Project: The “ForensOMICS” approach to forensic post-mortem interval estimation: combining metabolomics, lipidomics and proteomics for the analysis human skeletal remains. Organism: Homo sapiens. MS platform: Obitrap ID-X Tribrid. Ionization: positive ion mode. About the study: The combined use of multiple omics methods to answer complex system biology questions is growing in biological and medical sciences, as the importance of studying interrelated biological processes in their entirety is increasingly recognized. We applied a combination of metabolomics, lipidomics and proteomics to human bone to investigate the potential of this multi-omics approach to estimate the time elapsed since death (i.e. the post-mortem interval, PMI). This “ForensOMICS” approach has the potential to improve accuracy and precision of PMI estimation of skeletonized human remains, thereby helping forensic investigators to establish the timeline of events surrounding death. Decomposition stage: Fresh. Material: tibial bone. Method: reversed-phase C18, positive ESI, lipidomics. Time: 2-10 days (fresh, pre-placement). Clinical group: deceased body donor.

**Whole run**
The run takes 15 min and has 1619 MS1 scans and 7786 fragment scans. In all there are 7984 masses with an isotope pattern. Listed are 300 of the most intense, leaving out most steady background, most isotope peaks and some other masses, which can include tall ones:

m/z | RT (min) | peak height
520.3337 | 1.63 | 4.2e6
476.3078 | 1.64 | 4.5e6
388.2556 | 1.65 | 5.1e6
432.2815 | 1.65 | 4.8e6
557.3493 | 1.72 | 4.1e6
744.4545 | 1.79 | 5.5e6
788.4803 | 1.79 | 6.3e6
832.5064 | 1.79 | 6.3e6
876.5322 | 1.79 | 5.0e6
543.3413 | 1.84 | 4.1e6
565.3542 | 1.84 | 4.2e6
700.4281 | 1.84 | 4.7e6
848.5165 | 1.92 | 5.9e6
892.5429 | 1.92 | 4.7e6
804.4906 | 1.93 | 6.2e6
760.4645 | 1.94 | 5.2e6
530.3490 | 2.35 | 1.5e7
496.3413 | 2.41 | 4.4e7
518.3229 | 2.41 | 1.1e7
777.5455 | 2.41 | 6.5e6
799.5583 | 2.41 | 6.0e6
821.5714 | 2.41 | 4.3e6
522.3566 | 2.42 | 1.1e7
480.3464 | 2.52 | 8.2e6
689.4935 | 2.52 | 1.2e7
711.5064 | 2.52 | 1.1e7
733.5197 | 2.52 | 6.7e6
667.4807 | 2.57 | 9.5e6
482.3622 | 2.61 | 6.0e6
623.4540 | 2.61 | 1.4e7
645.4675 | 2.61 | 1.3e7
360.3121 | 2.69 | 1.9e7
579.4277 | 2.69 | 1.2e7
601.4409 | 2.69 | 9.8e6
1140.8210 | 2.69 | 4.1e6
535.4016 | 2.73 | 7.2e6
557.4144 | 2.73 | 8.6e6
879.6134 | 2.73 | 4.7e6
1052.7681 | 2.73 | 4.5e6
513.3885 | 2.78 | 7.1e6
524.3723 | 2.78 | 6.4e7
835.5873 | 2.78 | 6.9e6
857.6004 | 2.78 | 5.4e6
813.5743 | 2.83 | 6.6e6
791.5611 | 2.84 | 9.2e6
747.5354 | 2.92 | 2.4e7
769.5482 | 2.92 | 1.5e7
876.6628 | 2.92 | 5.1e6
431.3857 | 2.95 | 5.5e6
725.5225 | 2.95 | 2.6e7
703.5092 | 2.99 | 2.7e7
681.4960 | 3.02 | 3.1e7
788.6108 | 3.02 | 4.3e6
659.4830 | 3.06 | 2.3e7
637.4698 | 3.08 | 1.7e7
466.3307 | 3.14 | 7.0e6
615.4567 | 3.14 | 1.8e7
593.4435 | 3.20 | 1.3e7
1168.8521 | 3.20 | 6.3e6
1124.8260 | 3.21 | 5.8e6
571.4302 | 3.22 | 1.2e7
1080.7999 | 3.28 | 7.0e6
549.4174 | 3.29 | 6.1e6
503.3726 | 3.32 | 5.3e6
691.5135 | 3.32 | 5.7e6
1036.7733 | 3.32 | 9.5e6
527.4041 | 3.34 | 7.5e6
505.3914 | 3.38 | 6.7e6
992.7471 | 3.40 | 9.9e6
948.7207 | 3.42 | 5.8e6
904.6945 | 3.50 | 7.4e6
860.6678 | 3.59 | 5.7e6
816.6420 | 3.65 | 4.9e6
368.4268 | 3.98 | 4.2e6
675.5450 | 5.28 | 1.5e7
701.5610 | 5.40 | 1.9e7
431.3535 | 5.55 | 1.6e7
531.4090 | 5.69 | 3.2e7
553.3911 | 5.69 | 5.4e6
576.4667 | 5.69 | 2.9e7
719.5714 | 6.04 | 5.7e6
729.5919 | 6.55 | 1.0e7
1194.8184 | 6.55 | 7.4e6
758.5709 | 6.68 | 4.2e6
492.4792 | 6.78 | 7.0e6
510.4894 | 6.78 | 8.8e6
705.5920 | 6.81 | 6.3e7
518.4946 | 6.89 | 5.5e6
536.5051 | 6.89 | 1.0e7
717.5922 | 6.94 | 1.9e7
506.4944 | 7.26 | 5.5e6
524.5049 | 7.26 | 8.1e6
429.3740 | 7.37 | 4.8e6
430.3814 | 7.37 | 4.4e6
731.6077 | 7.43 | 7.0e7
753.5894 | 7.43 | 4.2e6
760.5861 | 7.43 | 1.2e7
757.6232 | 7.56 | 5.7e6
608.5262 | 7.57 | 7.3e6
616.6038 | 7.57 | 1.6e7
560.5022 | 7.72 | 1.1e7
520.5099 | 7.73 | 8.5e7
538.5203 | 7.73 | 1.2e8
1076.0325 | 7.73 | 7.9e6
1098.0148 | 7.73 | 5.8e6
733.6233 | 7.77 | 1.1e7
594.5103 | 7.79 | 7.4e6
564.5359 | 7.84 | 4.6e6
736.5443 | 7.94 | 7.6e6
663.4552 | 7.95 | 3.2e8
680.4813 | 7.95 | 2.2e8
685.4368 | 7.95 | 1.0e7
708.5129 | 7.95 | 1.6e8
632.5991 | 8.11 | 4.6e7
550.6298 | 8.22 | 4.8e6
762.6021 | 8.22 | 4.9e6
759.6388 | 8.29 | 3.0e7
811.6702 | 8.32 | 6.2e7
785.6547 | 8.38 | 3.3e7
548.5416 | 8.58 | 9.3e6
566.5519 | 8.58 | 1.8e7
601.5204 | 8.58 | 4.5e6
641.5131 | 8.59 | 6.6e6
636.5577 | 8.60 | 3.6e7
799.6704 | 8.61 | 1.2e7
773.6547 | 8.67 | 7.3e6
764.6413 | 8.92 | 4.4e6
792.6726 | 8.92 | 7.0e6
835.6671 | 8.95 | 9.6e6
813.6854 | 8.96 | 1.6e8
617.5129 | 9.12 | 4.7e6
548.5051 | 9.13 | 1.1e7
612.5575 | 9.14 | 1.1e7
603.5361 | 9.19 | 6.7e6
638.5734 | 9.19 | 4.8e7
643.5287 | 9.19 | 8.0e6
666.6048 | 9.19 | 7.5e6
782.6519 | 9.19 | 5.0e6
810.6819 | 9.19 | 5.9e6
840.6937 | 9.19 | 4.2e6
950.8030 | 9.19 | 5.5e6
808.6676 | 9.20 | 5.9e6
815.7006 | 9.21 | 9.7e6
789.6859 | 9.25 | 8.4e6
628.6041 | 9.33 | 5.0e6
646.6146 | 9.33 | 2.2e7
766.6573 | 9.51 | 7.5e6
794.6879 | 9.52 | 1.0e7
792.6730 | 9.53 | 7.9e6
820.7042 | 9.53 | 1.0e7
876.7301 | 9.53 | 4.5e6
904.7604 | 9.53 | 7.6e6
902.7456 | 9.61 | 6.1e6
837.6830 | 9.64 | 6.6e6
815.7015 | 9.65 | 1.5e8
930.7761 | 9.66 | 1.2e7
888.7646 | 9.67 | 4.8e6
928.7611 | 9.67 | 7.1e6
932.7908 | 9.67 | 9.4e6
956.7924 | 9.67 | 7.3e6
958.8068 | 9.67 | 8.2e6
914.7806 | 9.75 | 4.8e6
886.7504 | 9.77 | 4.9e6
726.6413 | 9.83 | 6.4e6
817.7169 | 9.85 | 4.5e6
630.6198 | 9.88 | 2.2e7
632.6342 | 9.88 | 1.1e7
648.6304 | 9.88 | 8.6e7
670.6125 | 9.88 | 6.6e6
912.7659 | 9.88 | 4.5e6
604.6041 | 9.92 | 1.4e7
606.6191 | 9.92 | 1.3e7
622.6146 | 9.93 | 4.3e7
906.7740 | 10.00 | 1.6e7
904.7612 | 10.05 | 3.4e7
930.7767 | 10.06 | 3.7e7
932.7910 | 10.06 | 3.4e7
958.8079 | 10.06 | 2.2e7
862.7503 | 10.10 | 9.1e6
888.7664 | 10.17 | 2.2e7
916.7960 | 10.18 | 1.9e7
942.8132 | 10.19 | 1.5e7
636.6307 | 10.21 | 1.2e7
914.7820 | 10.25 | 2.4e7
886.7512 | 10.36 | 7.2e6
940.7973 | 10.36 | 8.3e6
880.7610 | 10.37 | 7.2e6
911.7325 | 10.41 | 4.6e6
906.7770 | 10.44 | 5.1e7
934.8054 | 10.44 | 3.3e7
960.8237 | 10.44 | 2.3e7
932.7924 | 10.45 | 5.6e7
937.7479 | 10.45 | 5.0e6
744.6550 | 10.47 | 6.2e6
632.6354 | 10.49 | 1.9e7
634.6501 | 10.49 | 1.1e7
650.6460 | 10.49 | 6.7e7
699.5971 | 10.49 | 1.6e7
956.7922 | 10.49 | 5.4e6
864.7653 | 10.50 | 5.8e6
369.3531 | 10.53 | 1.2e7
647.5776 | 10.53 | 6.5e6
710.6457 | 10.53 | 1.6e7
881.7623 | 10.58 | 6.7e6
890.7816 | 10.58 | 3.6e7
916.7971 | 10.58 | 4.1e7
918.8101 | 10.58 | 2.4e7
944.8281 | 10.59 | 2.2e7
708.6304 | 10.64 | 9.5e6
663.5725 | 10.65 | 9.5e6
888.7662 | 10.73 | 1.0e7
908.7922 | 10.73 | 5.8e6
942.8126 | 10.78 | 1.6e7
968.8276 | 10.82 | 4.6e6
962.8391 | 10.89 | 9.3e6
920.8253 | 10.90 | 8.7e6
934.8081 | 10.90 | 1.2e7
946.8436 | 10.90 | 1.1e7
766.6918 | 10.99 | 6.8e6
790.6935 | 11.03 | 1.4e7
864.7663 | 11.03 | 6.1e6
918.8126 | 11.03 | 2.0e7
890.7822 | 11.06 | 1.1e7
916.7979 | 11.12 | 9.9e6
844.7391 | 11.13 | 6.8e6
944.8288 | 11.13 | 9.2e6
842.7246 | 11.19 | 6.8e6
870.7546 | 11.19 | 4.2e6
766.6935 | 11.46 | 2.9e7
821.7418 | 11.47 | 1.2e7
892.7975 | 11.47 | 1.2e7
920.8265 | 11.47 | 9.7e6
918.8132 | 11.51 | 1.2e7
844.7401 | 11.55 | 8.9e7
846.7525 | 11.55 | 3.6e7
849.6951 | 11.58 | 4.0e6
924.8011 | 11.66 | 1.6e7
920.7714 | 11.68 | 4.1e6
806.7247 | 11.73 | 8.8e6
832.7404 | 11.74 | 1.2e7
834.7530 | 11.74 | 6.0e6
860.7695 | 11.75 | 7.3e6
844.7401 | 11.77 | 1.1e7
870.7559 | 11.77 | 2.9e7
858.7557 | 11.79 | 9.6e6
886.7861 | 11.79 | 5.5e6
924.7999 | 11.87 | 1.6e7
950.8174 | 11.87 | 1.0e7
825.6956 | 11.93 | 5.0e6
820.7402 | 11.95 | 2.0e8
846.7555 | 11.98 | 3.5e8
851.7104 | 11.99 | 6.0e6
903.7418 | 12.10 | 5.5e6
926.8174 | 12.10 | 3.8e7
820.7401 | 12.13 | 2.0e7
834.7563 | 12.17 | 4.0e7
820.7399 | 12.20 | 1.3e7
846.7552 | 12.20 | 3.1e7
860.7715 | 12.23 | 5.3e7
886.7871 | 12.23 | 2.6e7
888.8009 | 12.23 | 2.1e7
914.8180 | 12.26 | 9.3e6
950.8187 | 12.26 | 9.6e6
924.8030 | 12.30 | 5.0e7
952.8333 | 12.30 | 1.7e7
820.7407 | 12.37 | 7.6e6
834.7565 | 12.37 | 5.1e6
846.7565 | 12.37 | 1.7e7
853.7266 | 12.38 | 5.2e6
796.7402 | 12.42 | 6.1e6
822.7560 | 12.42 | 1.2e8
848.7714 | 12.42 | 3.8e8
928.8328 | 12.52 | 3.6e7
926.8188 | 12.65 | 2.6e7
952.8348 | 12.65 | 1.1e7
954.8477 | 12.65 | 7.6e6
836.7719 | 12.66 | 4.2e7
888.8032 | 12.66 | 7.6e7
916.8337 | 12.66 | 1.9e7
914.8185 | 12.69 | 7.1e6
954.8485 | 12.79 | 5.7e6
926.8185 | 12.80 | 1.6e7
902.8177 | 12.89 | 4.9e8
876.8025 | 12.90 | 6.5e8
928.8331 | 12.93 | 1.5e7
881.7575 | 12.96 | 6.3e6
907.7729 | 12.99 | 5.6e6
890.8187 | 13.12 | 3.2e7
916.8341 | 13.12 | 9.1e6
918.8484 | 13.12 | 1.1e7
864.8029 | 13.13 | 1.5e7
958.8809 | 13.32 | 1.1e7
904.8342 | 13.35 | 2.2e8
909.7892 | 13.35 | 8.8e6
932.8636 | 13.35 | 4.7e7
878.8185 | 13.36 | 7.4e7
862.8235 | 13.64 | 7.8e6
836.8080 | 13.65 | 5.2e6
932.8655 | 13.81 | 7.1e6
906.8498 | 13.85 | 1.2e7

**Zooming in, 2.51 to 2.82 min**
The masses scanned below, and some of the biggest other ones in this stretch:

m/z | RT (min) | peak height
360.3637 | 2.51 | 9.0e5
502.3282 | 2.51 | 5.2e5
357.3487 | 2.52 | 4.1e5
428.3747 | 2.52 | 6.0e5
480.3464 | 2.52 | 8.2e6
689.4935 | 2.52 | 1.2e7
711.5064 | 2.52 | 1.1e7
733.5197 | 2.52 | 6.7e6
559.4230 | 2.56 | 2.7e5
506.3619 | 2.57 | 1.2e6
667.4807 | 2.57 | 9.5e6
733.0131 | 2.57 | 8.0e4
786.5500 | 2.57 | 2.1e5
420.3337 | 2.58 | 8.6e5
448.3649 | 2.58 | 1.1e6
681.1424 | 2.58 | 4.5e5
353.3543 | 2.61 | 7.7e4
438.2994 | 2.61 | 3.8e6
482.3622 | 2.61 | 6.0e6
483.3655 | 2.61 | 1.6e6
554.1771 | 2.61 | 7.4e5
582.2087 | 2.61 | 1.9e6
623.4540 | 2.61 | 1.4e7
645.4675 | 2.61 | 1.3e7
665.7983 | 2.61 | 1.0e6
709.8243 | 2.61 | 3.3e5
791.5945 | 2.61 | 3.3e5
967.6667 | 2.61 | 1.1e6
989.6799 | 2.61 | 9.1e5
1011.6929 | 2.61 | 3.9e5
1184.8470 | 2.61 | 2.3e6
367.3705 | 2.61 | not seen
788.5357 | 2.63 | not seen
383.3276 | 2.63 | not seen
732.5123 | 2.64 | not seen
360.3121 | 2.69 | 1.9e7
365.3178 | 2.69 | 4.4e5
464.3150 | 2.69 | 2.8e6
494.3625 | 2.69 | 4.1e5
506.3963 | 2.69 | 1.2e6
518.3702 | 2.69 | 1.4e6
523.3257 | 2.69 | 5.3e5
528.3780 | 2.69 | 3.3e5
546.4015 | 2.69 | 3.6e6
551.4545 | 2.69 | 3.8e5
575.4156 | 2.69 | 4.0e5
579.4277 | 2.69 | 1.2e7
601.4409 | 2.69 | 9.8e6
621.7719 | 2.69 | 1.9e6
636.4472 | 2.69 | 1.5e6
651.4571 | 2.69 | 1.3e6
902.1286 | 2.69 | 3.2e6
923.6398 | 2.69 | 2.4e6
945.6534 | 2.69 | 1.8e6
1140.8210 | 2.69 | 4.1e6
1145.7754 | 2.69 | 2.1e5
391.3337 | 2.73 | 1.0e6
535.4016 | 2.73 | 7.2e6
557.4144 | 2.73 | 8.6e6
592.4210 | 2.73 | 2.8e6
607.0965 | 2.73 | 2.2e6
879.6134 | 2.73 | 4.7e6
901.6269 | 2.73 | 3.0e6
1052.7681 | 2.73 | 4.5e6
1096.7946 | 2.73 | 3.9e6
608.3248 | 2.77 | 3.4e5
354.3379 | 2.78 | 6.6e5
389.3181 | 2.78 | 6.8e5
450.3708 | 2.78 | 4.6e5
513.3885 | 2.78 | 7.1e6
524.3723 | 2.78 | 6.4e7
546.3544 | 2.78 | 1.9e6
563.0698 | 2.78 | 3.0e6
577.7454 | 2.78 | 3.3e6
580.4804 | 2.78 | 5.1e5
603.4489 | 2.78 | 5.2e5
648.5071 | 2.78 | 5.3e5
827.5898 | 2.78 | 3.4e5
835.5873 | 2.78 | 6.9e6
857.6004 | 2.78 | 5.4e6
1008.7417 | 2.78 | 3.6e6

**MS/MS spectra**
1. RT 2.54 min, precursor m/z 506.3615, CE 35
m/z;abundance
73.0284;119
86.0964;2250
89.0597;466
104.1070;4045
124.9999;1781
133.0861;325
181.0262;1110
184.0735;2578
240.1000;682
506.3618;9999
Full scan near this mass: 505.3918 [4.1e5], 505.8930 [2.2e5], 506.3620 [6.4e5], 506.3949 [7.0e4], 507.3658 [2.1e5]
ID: [M+H]+ of LPC O-18:2, C26H52NO6P.
Peak assignments:
  86.0964: C5H12N+
  104.1070: C5H14NO+
  124.9999: C2H6O4P+
  181.0262: C5H10O5P+
  184.0735: C5H15NO4P+
  240.1000: C8H19NO5P+
  506.3618: precursor

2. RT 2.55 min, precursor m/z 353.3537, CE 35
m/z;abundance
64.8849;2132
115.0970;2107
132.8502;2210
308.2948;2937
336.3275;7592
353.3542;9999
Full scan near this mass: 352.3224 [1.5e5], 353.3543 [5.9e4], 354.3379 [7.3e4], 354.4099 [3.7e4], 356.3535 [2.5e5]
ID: Ion formula C22H45N2O+; adduct and structure open.
Peak assignments:
  308.2948: C20H38NO+ (C2H7N lost)
  336.3275: C22H42NO+ (NH3 lost)
  353.3542: precursor

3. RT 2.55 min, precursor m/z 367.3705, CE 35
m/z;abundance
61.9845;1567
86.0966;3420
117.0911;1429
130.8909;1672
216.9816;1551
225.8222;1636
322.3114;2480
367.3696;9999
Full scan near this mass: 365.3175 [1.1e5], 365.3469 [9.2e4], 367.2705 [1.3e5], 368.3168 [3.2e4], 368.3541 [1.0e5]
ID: Tentative composition C23H47N2O+. This scan alone may not settle the call.

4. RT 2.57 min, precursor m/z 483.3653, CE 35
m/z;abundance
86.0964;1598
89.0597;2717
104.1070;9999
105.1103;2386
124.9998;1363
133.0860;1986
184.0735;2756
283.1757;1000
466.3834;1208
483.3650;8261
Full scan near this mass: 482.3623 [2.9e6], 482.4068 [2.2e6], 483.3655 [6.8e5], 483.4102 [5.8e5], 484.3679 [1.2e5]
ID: Probably LPC O-16:0, C24H52NO6P, as [M+H]+. What was isolated is the M+1 isotope of that ion.

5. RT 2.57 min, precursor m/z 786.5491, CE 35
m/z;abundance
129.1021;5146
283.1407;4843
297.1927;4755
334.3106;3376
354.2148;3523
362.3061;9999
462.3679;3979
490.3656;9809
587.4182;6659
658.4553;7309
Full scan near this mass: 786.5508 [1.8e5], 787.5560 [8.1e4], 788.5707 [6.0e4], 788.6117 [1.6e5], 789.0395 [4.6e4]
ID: By mass alone: 129.1021 C6H13N2O+.

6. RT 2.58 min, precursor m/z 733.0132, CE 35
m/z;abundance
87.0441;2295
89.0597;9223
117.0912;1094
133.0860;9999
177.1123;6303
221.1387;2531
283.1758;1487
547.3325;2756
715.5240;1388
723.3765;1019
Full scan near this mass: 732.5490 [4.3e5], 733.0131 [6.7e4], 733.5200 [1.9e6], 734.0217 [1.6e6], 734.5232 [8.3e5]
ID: By mass alone: 117.0912 C6H13O2+, 89.0597 C4H9O2+, 87.0441 C4H7O2+. The spectrum may be mixed.

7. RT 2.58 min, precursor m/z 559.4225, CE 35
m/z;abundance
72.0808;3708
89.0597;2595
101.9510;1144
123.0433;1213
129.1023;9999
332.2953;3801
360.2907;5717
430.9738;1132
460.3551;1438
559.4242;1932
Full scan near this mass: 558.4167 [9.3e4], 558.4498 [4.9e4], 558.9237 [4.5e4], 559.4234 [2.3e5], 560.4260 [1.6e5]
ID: By mass alone: 129.1023 C6H13N2O+, 89.0597 C4H9O2+, 72.0808 C4H10N+. Tentative formulas, best first: C32H55N4O4+ 0.24.

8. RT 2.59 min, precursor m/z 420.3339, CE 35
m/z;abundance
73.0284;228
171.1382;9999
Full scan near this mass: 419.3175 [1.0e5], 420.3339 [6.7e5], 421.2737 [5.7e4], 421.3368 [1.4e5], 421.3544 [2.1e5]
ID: [M+NH4]+ of C22H42O6; best candidate, uncertain: Triethylene glycol bis(2-ethylhexanoate), CCCCC(CC)C(=O)OCCOCCOCCOC(=O)C(CC)CCCC.
Ranked candidates for C22H42O6 [M+NH4]+:
  Triethylene glycol bis(2-ethylhexanoate), CCCCC(CC)C(=O)OCCOCCOCCOC(=O)C(CC)CCCC, p=0.60
  something else, p=0.40
Peak assignments:
  171.1382: C10H19O2+

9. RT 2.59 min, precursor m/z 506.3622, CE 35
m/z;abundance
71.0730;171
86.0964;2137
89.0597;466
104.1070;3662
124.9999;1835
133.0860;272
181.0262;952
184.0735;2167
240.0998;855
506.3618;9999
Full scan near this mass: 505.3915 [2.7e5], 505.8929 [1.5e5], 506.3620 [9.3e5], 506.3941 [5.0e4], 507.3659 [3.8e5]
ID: [M+H]+ of LPC O-18:2, C26H52NO6P.
Peak assignments:
  86.0964: C5H12N+
  104.1070: C5H14NO+
  124.9999: C2H6O4P+
  181.0262: C5H10O5P+
  184.0735: C5H15NO4P+
  240.0998: C8H19NO5P+
  506.3618: precursor

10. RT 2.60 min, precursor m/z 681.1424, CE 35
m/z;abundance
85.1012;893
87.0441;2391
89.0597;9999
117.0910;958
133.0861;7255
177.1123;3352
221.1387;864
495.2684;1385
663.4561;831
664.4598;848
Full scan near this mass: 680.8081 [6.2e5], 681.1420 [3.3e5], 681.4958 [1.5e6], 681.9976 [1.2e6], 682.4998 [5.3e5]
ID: By mass alone: 117.0910 C6H13O2+, 89.0597 C4H9O2+, 87.0441 C4H7O2+, 85.1012 C6H13+. The spectrum may be mixed.

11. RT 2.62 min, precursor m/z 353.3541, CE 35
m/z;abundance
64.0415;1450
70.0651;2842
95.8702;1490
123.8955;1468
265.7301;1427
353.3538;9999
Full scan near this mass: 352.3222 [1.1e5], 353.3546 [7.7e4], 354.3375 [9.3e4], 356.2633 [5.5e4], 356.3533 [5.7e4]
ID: Ion formula C22H45N2O+; adduct and structure open. This scan alone may not settle the call.

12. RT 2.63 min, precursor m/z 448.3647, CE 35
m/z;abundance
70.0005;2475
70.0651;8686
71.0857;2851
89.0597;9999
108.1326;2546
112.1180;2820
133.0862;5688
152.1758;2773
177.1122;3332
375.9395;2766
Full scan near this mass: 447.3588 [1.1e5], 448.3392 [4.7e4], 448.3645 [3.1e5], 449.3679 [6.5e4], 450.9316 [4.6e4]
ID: By mass alone: 89.0597 C4H9O2+, 71.0857 C5H11+, 70.0651 C4H8N+. Tentative formulas, best first: C24H50NO6+ 0.46.

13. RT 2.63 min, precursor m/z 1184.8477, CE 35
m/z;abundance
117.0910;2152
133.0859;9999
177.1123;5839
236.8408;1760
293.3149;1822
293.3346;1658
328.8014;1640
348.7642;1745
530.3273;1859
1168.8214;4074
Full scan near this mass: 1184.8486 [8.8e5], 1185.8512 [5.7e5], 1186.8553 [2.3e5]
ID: By mass alone: 117.0910 C6H13O2+.

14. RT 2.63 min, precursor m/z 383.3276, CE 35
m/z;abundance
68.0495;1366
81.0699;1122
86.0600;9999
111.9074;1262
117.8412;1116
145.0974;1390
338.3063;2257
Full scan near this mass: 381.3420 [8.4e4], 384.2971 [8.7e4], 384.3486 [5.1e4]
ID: Formula only (level 4): C22H42N2O3, [M+H]+.
Peak assignments:
  68.0495: C4H6N+
  81.0699: C6H9+
  86.0600: C4H8NO+
  145.0974: C6H13N2O2+
  338.3063: C21H40NO2+ (CH3NO lost)

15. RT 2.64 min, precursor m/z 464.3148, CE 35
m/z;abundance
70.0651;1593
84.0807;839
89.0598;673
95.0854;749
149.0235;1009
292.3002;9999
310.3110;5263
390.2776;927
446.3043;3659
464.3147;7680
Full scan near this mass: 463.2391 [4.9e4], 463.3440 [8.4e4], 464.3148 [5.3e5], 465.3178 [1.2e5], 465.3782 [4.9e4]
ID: Likely formula C23H46NO6P ([M+H]+, ion C23H47NO6P+). Class: Glycerophospholipids.
Ranked candidates for C23H46NO6P [M+H]+:
  CCCCCC=CCC=CCCCCCCCCNCCOP(=O)(O)OCC(O)CO (in silico), p=0.13
  something else, p=0.87
Peak assignments:
  70.0651: C4H8N+
  84.0807: C5H10N+
  95.0854: C7H11+
  149.0235: C8H5O3+
  292.3002: C20H38N+
  310.3110: C20H40NO+
  390.2776: C20H41NO4P+ (C3H6O2 lost)
  446.3043: C23H45NO5P+ (H2O lost)
  464.3147: precursor

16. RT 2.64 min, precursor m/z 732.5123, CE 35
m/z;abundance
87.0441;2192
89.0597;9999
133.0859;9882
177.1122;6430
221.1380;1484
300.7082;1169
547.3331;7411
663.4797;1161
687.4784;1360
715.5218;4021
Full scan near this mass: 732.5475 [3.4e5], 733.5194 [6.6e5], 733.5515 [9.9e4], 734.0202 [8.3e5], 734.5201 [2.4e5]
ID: By mass alone: 89.0597 C4H9O2+, 87.0441 C4H7O2+. Tentative formulas, best first: C35H74NO14+ 0.32.

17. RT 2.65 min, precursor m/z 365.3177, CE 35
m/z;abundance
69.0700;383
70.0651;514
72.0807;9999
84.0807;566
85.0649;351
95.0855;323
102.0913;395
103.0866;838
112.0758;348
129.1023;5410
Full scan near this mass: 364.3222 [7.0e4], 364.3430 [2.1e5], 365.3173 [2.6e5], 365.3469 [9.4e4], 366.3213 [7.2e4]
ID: By mass alone: 129.1023 C6H13N2O+, 103.0866 C4H11N2O+, 84.0807 C5H10N+, 72.0807 C4H10N+, 70.0651 C4H8N+. Tentative formulas, best first: C22H41N2O2+ 0.21.

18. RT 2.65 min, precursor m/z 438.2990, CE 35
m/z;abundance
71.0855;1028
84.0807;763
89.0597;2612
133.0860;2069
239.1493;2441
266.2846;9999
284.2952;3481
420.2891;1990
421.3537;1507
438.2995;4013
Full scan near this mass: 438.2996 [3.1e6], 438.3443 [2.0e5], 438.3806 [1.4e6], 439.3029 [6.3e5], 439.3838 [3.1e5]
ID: C21H44NO6P, [M+H]+: LPE O-16:1 or an isomer (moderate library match). Class: ether lysophosphatidylethanolamine.
Peak assignments:
  266.2846: C18H36N+
  284.2952: C18H38NO+
  438.2995: precursor

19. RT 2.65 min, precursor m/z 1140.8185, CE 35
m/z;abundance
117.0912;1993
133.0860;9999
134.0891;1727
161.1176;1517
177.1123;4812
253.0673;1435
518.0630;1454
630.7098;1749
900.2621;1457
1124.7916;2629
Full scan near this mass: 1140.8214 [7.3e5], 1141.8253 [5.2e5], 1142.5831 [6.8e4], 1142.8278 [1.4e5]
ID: Tentative composition C56H118NO21+. This scan alone may not settle the call.
Peak assignments:
  117.0912: C6H13O2+
  161.1176: C8H17O3+
  177.1123: C8H17O4+
  1124.7916: C55H114NO21+ (CH4 lost)

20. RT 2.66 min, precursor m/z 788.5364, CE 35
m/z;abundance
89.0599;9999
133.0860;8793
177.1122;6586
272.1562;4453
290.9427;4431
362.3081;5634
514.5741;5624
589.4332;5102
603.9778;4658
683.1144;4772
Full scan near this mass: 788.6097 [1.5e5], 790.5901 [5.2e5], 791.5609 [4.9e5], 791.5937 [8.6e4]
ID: Ion formula C38H78NO15+; adduct and structure open. This scan alone may not settle the call.

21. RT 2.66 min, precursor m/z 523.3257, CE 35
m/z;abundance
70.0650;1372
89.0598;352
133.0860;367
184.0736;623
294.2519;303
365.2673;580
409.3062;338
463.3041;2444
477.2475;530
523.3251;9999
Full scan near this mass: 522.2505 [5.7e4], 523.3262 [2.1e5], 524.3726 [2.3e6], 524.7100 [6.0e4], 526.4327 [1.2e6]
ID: Losses from the precursor: C2H4O2 to 463.3041. By mass alone: 89.0598 C4H9O2+, 70.0650 C4H8N+.

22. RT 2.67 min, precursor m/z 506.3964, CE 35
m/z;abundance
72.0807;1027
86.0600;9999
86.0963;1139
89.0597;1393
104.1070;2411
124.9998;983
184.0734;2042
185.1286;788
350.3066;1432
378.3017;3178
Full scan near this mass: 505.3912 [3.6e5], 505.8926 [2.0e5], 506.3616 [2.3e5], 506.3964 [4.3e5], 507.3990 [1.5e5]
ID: Tentative formulas, best first: C29H52N3O4+ 0.81. The first would be C29H51N3O4 as [M+H]+. Assuming C29H52N3O4+: assigned ions: 378.3017 C23H40NO3+, 350.3066 C22H40NO2+, 185.1286 C9H17N2O2+, 104.1070 C5H14NO+, 86.0963 C5H12N+, 86.0600 C4H8NO+, 72.0807 C4H10N+.

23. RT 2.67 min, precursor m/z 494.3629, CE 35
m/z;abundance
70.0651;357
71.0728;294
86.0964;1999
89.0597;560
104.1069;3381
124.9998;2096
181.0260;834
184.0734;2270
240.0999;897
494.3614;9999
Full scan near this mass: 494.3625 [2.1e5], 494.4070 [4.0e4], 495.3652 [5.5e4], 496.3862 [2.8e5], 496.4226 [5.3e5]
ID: [M+H]+ of LPC O-17:1, C25H52NO6P.
Peak assignments:
  70.0651: C4H8N+
  86.0964: C5H12N+
  104.1069: C5H14NO+
  124.9998: C2H6O4P+
  181.0260: C5H10O5P+
  184.0734: C5H15NO4P+
  240.0999: C8H19NO5P+
  494.3614: precursor

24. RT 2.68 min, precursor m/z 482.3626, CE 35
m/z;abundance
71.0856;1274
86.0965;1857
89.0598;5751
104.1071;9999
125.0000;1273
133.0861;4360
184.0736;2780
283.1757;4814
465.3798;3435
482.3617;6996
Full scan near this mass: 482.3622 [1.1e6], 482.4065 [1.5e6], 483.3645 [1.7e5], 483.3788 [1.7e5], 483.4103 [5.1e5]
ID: Tentative composition C24H53NO6P+. The spectrum may be mixed.
Peak assignments:
  71.0856: C5H11+
  86.0965: C5H12N+
  104.1071: C5H14NO+
  125.0000: C2H6O4P+
  184.0736: C5H15NO4P+
  482.3617: precursor

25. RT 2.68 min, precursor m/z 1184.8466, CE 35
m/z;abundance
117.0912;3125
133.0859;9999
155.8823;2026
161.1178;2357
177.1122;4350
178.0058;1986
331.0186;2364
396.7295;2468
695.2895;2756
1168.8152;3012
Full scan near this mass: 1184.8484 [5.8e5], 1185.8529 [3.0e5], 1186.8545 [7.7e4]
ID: By mass alone: 161.1178 C8H17O3+, 117.0912 C6H13O2+.

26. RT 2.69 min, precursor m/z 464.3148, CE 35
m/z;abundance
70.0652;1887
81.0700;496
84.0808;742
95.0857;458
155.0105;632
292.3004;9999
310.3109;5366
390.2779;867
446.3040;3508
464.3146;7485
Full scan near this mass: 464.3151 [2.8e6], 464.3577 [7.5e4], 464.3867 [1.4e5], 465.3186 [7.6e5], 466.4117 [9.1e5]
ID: Likely formula C23H46NO6P ([M+H]+, ion C23H47NO6P+). Class: Glycerophospholipids.
Ranked candidates for C23H46NO6P [M+H]+:
  CCCCCC=CCC=CCCCCCCCCNCCOP(=O)(O)OCC(O)CO (in silico), p=0.13
  something else, p=0.87
Peak assignments:
  70.0652: C4H8N+
  81.0700: C6H9+
  84.0808: C5H10N+
  95.0857: C7H11+
  155.0105: C3H8O5P+
  292.3004: C20H38N+
  310.3109: C20H40NO+
  390.2779: C20H41NO4P+ (C3H6O2 lost)
  446.3040: C23H45NO5P+ (H2O lost)
  464.3146: precursor

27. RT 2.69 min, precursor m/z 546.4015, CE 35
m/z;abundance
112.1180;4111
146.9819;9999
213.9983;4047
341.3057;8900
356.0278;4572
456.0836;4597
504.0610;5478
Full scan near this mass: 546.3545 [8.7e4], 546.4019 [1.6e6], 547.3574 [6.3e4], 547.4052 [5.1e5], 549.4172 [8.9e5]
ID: Tentative composition C29H56NO8+. This scan alone may not settle the call. Some main peaks are unassigned, so the spectrum may be mixed.

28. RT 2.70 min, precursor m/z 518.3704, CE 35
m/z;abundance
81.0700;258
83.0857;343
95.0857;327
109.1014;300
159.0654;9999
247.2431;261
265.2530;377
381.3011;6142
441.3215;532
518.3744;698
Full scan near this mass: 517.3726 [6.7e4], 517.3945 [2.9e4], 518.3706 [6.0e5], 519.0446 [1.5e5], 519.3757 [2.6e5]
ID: Likely formula C27H48O8 ([M+NH4]+, ion C27H52NO8+).
Ranked candidates for C27H48O8 [M+NH4]+:
  2,3-diacetyloxypropyl 12-acetyloxyoctadecanoate, CCCCCCC(CCCCCCCCCCC(=O)OCC(COC(C)=O)OC(C)=O)OC(C)=O, p=0.45
  1,3-diacetyloxypropan-2-yl 12-acetyloxyoctadecanoate, CCCCCCC(CCCCCCCCCCC(=O)OC(COC(C)=O)COC(C)=O)OC(C)=O, p=0.07
  CCCCCCCC(CCCCCCCCCC(=O)OCC(COC(C)=O)OC(C)=O)OC(C)=O, p=0.06
  2,3-diacetyloxypropyl 9-acetyloxyoctadecanoate, CCCCCCCCCC(CCCCCCCC(=O)OCC(COC(C)=O)OC(C)=O)OC(C)=O, p=0.04
  1,3-diacetyloxypropan-2-yl 10-acetyloxyoctadecanoate, CCCCCCCCC(CCCCCCCCC(=O)OC(COC(C)=O)COC(C)=O)OC(C)=O, p=0.03
  something else, p=0.35
Peak assignments:
  159.0654: C7H11O4+
  381.3011: C23H41O4+
  441.3215: C25H45O6+ (C2H7NO2 lost)
  518.3744: precursor

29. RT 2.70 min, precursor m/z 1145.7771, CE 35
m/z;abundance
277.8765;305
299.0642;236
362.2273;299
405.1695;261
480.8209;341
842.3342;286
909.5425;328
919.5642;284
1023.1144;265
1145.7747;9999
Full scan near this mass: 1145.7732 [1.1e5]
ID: Tentative composition C56H114NaO21+. Another ion of the same compound would help confirm this.

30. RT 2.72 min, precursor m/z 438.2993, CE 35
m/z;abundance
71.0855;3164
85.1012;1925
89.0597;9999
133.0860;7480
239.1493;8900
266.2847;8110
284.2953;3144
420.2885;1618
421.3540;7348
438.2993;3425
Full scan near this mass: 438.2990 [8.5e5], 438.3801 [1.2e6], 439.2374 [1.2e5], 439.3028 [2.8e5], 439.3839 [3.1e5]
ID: Tentative composition C21H45NO6P+. The spectrum may be mixed.
Peak assignments:
  71.0855: C5H11+
  85.1012: C6H13+
  266.2847: C18H36N+
  284.2953: C18H38NO+
  420.2885: C21H43NO5P+ (H2O lost)
  438.2993: precursor

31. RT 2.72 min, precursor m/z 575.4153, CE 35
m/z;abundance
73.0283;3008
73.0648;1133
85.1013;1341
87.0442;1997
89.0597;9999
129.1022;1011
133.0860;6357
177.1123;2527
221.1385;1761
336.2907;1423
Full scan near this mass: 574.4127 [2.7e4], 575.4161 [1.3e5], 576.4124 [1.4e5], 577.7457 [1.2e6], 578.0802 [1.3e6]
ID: By mass alone: 129.1022 C6H13N2O+, 89.0597 C4H9O2+, 87.0442 C4H7O2+, 85.1013 C6H13+, 73.0648 C4H9O+, 73.0283 C3H5O2+.

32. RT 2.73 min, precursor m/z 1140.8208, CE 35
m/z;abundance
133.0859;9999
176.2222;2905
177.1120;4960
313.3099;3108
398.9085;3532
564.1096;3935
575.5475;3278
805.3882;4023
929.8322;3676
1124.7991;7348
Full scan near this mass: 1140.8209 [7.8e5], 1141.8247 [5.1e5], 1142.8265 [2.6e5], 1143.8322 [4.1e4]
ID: Tentative composition C56H118NO21+.

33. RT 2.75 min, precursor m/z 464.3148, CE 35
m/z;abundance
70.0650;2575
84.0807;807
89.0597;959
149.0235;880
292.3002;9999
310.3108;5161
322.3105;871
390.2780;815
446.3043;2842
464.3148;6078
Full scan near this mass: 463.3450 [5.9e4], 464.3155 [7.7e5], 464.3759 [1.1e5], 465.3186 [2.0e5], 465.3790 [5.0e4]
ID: Tentative: LPE O-18:2 (C23H46NO6P, [M+H]+). Belongs to ether lysophosphatidylethanolamine.
Peak assignments:
  70.0650: C4H8N+
  84.0807: C5H10N+
  292.3002: C20H38N+
  310.3108: C20H40NO+
  390.2780: C20H41NO4P+ (C3H6O2 lost)
  464.3148: precursor

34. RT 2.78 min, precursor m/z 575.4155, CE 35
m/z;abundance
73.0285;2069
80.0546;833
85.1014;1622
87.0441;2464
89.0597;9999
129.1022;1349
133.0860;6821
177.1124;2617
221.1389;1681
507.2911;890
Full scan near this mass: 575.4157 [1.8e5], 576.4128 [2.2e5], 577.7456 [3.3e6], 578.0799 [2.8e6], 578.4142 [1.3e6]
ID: By mass alone: 129.1022 C6H13N2O+, 89.0597 C4H9O2+, 87.0441 C4H7O2+, 85.1014 C6H13+, 73.0285 C3H5O2+.

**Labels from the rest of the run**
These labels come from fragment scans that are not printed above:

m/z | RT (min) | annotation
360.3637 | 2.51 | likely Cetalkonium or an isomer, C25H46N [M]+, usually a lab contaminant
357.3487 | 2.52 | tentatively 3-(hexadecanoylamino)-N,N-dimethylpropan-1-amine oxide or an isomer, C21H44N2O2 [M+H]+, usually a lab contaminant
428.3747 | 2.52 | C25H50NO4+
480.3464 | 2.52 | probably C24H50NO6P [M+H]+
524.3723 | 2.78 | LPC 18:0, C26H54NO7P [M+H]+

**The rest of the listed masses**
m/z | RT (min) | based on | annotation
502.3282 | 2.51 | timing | probably [M+Na]+ of the molecule that gives 480.3464 (C24H50NO6P)
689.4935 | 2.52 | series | likely a PEG-type polymer or detergent, in a series with steps of C2H4O
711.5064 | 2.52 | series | likely a PEG-type polymer or detergent, in a series with steps of C2H4O
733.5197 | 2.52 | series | likely a PEG-type polymer or detergent, in a series with steps of C2H4O
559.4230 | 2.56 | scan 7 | unassigned
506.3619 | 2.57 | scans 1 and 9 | LPC O-18:2, C26H52NO6P [M+H]+
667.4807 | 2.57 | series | likely a PEG-type polymer or detergent, in a series with steps of C2H4O
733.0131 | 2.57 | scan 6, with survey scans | probably an isotope peak of 732.5124
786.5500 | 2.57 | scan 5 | unassigned
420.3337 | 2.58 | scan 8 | tentatively Triethylene glycol bis(2-ethylhexanoate), C22H42O6 [M+NH4]+, usually a lab contaminant
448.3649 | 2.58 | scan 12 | unassigned
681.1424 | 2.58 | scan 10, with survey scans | probably an isotope peak of 680.8082
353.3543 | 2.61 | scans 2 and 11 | C22H45N2O+
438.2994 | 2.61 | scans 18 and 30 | tentatively LPE O-16:1 or an isomer, C21H44NO6P [M+H]+
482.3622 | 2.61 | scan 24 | tentatively C24H53NO6P+ (the spectrum may be mixed)
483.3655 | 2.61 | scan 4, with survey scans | probably an isotope peak of 482.3622
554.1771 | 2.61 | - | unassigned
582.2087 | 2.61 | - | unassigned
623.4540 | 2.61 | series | likely a PEG-type polymer or detergent, in a series with steps of C2H4O
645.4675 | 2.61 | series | likely a PEG-type polymer or detergent, in a series with steps of C2H4O
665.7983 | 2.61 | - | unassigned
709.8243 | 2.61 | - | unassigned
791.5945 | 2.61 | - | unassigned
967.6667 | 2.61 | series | likely a PEG-type polymer or detergent, in a series with steps of C2H4O
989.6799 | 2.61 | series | likely a PEG-type polymer or detergent, in a series with steps of C2H4O
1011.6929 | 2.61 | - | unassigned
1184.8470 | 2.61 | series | likely a PEG-type polymer or detergent, in a series with steps of C2H4O
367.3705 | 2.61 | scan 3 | tentatively C23H47N2O+ (not in the survey scan, so doubtful)
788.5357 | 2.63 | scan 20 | probably C38H78NO15+ (not in the survey scan, so doubtful)
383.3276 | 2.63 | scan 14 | probably C22H42N2O3 [M+H]+ (not in the survey scan, so doubtful)
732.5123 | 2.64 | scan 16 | unassigned
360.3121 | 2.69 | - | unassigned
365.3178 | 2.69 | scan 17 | unassigned
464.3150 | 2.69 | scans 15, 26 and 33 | tentatively LPE O-18:2 or an isomer, C23H46NO6P [M+H]+
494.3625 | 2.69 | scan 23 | LPC O-17:1, C25H52NO6P [M+H]+
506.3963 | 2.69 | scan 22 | unassigned
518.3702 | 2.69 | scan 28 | probably C27H48O8 [M+NH4]+
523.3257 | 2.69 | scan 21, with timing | probably [M+Na]+ of the molecule that gives 518.3702 (C27H48O8)
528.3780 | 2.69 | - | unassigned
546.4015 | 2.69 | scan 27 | tentatively C29H56NO8+ (the spectrum may be mixed), in a PEG-type series, so probably a contaminant
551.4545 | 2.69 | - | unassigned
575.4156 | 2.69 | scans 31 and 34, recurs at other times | unassigned (perhaps background, or a peak's tail)
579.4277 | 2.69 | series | likely a PEG-type polymer or detergent, in a series with steps of C2H4O
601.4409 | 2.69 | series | likely a PEG-type polymer or detergent, in a series with steps of C2H4O
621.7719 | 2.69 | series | likely a PEG-type polymer or detergent, in a series with steps of C2H4O
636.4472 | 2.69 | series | likely a PEG-type polymer or detergent, in a series with steps of C2H4O
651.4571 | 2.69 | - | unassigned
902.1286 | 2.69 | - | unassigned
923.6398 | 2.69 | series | likely a PEG-type polymer or detergent, in a series with steps of C2H4O
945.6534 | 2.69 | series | likely a PEG-type polymer or detergent, in a series with steps of C2H4O
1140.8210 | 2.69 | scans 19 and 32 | tentatively C56H118NO21+, in a PEG-type series, so probably a contaminant
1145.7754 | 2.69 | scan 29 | tentatively C56H114NaO21+
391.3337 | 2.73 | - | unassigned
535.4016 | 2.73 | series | likely a PEG-type polymer or detergent, in a series with steps of C2H4O
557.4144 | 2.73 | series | likely a PEG-type polymer or detergent, in a series with steps of C2H4O
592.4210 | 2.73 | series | likely a PEG-type polymer or detergent, in a series with steps of C2H4O
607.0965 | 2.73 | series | likely a PEG-type polymer or detergent, in a series with steps of C2H4O
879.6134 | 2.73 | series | likely a PEG-type polymer or detergent, in a series with steps of C2H4O
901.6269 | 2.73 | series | likely a PEG-type polymer or detergent, in a series with steps of C2H4O
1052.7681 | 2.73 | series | likely a PEG-type polymer or detergent, in a series with steps of C2H4O
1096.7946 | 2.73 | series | likely a PEG-type polymer or detergent, in a series with steps of C2H4O
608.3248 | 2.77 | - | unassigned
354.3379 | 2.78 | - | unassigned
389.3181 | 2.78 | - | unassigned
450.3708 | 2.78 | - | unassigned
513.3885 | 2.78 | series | likely a PEG-type polymer or detergent, in a series with steps of C2H4O
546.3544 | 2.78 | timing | probably [M+Na]+ of the molecule that gives 524.3723 (LPC 18:0)
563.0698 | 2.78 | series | likely a PEG-type polymer or detergent, in a series with steps of C2H4O
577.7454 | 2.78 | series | likely a PEG-type polymer or detergent, in a series with steps of C2H4O
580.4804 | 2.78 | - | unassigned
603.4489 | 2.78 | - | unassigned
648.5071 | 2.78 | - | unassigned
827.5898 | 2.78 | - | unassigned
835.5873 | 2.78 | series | likely a PEG-type polymer or detergent, in a series with steps of C2H4O
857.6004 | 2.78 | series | likely a PEG-type polymer or detergent, in a series with steps of C2H4O
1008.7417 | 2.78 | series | likely a PEG-type polymer or detergent, in a series with steps of C2H4O

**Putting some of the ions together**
- At 2.52 min, 2 masses probably come from one molecule, C24H50NO6P: 480.3464 [M+H]+ and 502.3282 [M+Na]+.
- At 2.69 min, 2 masses probably come from one molecule, C27H48O8: 518.3702 [M+NH4]+ and 523.3257 [M+Na]+.
- At 2.78 min, 2 masses probably come from one molecule, LPC 18:0 (C26H54NO7P): 524.3723 [M+H]+ and 546.3544 [M+Na]+.